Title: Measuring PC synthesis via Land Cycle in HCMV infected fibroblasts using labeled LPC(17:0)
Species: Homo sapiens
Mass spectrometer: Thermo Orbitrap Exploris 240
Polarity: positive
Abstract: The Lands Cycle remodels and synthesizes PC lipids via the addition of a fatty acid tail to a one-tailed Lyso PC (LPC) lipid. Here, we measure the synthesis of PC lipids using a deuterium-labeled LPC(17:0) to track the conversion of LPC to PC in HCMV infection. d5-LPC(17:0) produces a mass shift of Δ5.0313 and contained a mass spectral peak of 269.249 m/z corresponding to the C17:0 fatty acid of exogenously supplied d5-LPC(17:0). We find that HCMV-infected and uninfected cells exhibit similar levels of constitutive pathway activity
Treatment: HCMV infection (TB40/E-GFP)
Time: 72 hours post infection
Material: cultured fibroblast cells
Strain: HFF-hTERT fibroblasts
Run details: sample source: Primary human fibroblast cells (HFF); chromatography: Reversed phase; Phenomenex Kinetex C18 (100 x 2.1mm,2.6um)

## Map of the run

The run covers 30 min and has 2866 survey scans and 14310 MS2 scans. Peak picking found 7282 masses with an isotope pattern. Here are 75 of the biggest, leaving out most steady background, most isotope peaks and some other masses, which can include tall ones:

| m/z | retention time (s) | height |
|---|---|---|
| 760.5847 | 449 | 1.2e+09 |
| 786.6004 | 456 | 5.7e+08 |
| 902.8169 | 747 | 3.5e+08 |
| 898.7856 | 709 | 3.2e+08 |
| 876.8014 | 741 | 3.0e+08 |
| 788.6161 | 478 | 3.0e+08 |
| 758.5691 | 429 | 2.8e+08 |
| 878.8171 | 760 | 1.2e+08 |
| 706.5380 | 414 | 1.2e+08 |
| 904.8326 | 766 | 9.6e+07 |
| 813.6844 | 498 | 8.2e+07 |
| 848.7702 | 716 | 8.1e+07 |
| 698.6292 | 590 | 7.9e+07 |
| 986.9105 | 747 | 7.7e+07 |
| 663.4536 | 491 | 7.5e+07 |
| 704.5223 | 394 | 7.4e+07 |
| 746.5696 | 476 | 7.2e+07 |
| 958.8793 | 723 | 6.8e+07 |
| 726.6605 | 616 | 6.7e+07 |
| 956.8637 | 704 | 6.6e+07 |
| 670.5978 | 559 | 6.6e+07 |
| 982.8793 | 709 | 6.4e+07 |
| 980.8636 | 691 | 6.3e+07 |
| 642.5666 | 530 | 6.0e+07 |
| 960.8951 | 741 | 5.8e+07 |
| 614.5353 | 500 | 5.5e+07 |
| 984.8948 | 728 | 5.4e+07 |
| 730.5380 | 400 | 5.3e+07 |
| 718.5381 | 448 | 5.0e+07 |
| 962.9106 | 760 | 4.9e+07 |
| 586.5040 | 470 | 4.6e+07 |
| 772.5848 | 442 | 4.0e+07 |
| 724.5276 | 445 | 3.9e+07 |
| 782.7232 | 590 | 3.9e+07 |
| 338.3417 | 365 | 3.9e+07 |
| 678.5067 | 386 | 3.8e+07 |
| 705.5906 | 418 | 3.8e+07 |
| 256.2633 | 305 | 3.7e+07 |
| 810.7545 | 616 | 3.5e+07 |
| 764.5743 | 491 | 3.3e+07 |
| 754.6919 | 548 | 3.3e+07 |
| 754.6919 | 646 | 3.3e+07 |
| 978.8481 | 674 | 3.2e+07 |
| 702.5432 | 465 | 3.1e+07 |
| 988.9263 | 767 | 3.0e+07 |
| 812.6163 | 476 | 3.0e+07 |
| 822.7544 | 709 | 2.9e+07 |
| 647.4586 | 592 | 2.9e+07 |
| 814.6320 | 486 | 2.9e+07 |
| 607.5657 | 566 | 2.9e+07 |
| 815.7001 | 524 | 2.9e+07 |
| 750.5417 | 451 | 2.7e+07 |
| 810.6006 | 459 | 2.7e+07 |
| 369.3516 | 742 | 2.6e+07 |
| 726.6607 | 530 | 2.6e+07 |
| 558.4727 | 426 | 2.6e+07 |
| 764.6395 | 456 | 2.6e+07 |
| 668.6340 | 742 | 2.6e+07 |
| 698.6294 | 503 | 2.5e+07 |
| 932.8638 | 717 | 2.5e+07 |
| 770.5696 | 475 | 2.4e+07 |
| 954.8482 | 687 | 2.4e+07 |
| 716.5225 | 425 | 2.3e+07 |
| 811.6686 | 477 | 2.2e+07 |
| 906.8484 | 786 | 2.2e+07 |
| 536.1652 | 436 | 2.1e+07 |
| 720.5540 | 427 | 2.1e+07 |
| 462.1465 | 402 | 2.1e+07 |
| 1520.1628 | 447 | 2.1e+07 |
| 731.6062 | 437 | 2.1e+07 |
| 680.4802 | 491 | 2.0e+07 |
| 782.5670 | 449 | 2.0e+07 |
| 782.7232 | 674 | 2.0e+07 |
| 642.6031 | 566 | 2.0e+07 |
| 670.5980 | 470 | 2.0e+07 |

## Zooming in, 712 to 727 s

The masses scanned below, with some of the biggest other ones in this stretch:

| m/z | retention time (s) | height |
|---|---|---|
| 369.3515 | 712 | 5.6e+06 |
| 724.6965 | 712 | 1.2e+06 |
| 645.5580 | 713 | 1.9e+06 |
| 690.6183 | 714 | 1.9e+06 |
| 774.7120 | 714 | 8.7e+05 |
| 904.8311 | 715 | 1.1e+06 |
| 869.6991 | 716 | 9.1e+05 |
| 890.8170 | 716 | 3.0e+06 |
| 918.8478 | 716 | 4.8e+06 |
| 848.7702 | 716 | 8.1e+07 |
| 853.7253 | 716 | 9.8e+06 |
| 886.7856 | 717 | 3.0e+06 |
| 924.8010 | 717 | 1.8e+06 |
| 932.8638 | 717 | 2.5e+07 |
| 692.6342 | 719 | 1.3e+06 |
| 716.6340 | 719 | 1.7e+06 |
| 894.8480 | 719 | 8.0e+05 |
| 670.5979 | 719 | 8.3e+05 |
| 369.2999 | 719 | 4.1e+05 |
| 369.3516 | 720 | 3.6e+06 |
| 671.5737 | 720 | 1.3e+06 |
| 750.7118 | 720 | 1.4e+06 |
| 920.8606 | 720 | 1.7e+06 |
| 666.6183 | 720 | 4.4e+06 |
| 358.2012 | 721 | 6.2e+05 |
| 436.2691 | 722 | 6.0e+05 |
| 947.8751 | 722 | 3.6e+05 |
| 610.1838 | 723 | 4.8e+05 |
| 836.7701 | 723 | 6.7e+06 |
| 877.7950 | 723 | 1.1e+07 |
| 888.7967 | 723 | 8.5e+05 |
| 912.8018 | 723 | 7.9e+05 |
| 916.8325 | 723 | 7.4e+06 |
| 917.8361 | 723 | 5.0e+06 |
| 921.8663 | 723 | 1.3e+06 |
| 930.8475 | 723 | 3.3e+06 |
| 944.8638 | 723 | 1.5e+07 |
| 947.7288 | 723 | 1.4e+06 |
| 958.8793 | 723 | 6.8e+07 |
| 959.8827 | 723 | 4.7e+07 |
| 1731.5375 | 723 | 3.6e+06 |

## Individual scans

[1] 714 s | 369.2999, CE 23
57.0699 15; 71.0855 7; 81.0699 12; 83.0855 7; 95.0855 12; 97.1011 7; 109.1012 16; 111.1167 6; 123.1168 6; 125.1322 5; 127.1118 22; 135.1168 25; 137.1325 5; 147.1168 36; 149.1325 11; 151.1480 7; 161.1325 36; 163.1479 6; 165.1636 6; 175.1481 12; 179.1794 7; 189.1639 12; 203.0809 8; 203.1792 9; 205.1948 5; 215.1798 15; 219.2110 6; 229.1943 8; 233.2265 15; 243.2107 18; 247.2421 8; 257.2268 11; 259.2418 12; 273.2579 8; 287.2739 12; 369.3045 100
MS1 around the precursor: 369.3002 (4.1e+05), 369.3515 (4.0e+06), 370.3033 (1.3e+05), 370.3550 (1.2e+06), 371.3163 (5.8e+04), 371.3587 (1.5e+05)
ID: The ion is C22H41O4+. Possibly formed in the source.
Peak assignments:
  57.0699: C4H9+
  71.0855: C5H11+
  81.0699: C6H9+
  83.0855: C6H11+
  95.0855: C7H11+
  97.1011: C7H13+
  109.1012: C8H13+
  111.1167: C8H15+
  123.1168: C9H15+
  125.1322: C9H17+
  127.1118: C8H15O+
  135.1168: C10H15+
  137.1325: C10H17+
  147.1168: C11H15+
  149.1325: C11H17+
  151.1480: C11H19+
  161.1325: C12H17+
  163.1479: C12H19+
  165.1636: C12H21+
  175.1481: C13H19+
  179.1794: C13H23+
  189.1639: C14H21+
  205.1948: C15H25+
  219.2110: C16H27+
  233.2265: C17H29+
  247.2421: C18H31+
  257.2268: C19H29+
  259.2418: C19H31+
  273.2579: C20H33+
  287.2739: C21H35+

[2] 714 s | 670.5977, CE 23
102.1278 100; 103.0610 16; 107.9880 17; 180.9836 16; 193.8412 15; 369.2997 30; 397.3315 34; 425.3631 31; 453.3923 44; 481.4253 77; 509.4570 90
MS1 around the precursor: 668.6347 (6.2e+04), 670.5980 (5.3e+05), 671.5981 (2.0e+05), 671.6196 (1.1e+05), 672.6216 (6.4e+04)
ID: The ion is C40H80NO6+.
Peak assignments:
  369.2997: C22H41O4+
  397.3315: C24H45O4+
  425.3631: C26H49O4+
  453.3923: C28H53O4+
  481.4253: C30H57O4+
  509.4570: C32H61O4+

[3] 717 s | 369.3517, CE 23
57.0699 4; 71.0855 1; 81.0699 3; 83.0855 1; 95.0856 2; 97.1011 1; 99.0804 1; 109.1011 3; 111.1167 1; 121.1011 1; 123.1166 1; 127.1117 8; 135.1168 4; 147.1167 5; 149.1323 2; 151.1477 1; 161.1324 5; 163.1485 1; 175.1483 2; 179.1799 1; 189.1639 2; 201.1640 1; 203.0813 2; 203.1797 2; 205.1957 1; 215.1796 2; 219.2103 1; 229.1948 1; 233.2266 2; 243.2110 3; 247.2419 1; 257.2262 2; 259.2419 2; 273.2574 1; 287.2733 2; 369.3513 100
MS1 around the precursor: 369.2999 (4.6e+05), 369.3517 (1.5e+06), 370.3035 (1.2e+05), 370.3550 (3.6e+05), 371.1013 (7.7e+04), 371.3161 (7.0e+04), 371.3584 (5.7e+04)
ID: The ion is C27H45+. Possibly formed in the source.
Peak assignments:
  57.0699: C4H9+
  71.0855: C5H11+
  81.0699: C6H9+
  83.0855: C6H11+
  95.0856: C7H11+
  97.1011: C7H13+
  109.1011: C8H13+
  111.1167: C8H15+
  121.1011: C9H13+
  123.1166: C9H15+
  135.1168: C10H15+
  147.1167: C11H15+
  149.1323: C11H17+
  151.1477: C11H19+
  161.1324: C12H17+
  163.1485: C12H19+
  175.1483: C13H19+
  179.1799: C13H23+
  189.1639: C14H21+
  201.1640: C15H21+
  203.1797: C15H23+
  205.1957: C15H25+
  215.1796: C16H23+
  219.2103: C16H27+
  229.1948: C17H25+
  233.2266: C17H29+
  243.2110: C18H27+
  247.2419: C18H31+
  257.2262: C19H29+
  259.2419: C19H31+
  273.2574: C20H33+ loss of C7H12
  287.2733: C21H35+ loss of C6H10
  369.3513: C27H45+ precursor

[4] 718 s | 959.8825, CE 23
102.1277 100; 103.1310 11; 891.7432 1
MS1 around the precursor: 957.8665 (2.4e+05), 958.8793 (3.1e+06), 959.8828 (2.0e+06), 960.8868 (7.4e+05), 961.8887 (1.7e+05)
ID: The ion is C61H116NO6+. The selected precursor is its M+1 isotope peak.

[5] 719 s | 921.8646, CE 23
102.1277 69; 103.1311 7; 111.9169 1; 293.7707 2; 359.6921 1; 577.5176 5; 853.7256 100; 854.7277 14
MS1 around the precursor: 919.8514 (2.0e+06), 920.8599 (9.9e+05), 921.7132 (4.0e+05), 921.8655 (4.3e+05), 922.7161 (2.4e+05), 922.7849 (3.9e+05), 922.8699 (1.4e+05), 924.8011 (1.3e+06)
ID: Best ion formula, uncertain: C58H114NO6+. The selected precursor is its M+1 isotope peak.

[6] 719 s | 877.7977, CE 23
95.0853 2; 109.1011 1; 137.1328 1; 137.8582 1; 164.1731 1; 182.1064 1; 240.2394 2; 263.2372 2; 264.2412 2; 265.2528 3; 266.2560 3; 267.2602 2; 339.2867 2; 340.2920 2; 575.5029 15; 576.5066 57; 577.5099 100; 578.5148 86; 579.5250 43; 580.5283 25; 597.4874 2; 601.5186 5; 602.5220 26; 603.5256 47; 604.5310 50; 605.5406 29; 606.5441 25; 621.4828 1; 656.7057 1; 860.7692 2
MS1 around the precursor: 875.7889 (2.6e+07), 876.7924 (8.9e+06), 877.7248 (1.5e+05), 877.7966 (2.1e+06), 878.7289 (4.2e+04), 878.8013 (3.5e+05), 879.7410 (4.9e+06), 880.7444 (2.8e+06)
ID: The ion is C54H105N2O6+. This ion alone may not settle the call.
Peak assignments:
  575.5029: C37H67O4+
  578.5148: C36H68NO4+
  580.5283: C36H70NO4+
  604.5310: C38H70NO4+
  606.5441: C38H72NO4+

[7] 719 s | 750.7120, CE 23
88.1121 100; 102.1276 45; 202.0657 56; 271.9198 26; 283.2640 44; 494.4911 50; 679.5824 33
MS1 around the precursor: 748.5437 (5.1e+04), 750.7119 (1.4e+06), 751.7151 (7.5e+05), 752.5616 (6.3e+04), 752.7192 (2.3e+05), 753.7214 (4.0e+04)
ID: Best ion formula, uncertain: C51H92NO2+.
Peak assignments:
  283.2640: C18H35O2+

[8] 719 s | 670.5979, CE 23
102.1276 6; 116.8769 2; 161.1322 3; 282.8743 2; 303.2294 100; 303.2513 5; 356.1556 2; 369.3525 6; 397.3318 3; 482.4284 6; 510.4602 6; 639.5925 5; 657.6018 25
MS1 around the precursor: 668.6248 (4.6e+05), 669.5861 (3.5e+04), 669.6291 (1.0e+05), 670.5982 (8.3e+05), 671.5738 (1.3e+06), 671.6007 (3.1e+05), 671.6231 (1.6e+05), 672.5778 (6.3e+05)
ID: The ion is C40H80NO6+. A better scan would help confirm this.

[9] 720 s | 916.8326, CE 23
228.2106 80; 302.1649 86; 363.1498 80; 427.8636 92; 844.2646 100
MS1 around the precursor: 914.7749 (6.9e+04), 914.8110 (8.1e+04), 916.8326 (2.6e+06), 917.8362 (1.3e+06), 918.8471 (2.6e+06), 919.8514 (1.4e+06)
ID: Best ion formula, uncertain: C58H110NO6+. A better scan would help confirm this.

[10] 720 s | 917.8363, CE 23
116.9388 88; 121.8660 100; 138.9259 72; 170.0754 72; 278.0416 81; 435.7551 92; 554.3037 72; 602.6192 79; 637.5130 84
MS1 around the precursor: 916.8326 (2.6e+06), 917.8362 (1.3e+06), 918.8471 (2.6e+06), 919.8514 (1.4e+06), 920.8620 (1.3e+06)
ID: Best ion formula, uncertain: C58H110NO6+. The selected precursor is its M+1 isotope peak.

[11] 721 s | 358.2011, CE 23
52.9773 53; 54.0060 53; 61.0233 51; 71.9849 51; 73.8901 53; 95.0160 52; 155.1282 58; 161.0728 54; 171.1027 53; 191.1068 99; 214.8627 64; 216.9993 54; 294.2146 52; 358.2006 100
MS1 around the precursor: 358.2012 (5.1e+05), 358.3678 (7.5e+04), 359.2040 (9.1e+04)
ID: Best ion formula, uncertain: C21H28NO4+. A better scan would help confirm this.

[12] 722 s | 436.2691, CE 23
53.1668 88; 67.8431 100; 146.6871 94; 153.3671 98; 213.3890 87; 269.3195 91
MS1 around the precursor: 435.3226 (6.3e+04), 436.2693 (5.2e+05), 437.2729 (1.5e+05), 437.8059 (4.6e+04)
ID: Best ion formula, uncertain: C24H38NO6+. A better scan would help confirm this. Much of the strong signal is not assigned to this ion.

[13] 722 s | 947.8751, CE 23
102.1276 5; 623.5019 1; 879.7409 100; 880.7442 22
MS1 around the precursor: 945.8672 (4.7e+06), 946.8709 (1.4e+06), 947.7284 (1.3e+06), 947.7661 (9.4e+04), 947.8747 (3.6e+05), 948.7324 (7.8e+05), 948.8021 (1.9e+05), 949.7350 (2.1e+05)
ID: Best ion formula, uncertain: C59H115N2O6+. This ion alone may not settle the call. Much of the strong signal is not assigned to this ion. The spectrum may be mixed.

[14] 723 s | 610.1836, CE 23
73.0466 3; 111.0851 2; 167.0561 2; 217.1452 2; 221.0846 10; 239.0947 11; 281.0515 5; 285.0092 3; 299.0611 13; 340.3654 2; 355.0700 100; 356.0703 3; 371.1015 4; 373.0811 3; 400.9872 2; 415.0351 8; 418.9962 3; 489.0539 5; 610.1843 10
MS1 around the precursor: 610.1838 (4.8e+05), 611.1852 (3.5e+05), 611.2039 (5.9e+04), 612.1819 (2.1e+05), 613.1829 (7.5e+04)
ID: Reads as siloxane background ion.

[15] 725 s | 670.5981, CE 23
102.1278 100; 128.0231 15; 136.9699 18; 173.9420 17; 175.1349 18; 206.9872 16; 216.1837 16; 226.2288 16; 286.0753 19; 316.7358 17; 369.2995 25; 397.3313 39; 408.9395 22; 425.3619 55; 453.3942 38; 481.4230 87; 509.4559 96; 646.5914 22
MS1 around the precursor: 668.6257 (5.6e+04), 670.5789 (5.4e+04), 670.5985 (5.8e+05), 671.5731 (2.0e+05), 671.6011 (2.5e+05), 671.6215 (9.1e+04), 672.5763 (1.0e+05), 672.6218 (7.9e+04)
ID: The ion is C40H80NO6+.
Peak assignments:
  175.1349: C12H17N+•
  369.2995: C22H41O4+
  397.3313: C24H45O4+
  425.3619: C26H49O4+
  453.3942: C28H53O4+
  509.4559: C32H61O4+

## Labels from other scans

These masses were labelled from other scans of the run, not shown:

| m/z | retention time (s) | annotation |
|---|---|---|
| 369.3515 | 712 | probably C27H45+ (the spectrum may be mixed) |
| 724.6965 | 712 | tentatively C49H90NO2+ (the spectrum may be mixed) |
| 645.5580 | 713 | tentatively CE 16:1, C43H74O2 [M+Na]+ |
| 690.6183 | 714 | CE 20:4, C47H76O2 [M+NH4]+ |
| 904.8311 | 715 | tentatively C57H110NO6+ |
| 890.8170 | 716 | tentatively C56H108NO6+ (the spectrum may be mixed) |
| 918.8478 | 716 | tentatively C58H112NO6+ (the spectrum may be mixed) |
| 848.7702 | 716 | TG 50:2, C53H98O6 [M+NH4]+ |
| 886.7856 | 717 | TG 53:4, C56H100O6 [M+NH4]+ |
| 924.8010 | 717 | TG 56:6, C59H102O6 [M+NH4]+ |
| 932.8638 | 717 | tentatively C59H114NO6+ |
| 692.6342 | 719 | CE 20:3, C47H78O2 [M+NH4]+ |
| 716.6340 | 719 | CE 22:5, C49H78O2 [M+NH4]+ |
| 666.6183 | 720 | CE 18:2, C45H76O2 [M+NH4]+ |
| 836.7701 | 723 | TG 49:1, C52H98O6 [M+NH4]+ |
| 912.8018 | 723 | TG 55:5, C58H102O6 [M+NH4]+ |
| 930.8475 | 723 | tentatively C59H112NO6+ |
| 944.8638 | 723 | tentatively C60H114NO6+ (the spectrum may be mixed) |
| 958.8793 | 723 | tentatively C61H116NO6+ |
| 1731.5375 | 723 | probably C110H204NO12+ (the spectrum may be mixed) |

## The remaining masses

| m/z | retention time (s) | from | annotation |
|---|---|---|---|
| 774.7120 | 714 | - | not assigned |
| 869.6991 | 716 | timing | probably [M+K]+ of the molecule that gives 848.7702 (TG 50:2) |
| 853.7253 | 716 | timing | probably [M+Na]+ of the molecule that gives 848.7702 (TG 50:2) |
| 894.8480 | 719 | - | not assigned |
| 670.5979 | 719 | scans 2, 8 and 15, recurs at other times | C40H80NO6+ (perhaps background, or a peak's tail) |
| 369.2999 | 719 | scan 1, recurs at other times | C22H41O4+ (perhaps background, or a peak's tail) |
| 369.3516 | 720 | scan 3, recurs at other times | C27H45+ (perhaps background, or a peak's tail) |
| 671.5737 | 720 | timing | probably [M+Na]+ of the molecule that gives 666.6183 (CE 18:2) |
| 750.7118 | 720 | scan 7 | tentatively C51H92NO2+ |
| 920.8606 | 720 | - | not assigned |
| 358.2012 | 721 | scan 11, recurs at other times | tentatively C21H28NO4+ (perhaps background, or a peak's tail) |
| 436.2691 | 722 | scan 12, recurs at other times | tentatively C24H38NO6+ (the spectrum may be mixed) (perhaps background, or a peak's tail) |
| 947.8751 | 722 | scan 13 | tentatively C59H115N2O6+ (the spectrum may be mixed) |
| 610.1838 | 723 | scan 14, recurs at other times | probably a siloxane background ion (perhaps background, or a peak's tail) |
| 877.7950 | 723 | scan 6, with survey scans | probably an isotope peak of 874.7856, and not the ion that its scan alone suggests |
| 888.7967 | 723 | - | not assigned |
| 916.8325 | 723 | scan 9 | tentatively C58H110NO6+ |
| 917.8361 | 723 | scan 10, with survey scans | probably an isotope peak of 916.8325 |
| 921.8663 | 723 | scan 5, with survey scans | probably an isotope peak of 920.8606 |
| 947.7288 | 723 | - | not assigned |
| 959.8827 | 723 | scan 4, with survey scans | probably an isotope peak of 958.8793 |

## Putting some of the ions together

- At 716 s, 3 masses probably come from one molecule, TG 50:2 (C53H98O6): 848.7702 [M+NH4]+, 853.7253 [M+Na]+ and 869.6991 [M+K]+.
- At 720 s, 2 masses probably come from one molecule, CE 18:2 (C45H76O2): 666.6183 [M+NH4]+ and 671.5737 [M+Na]+.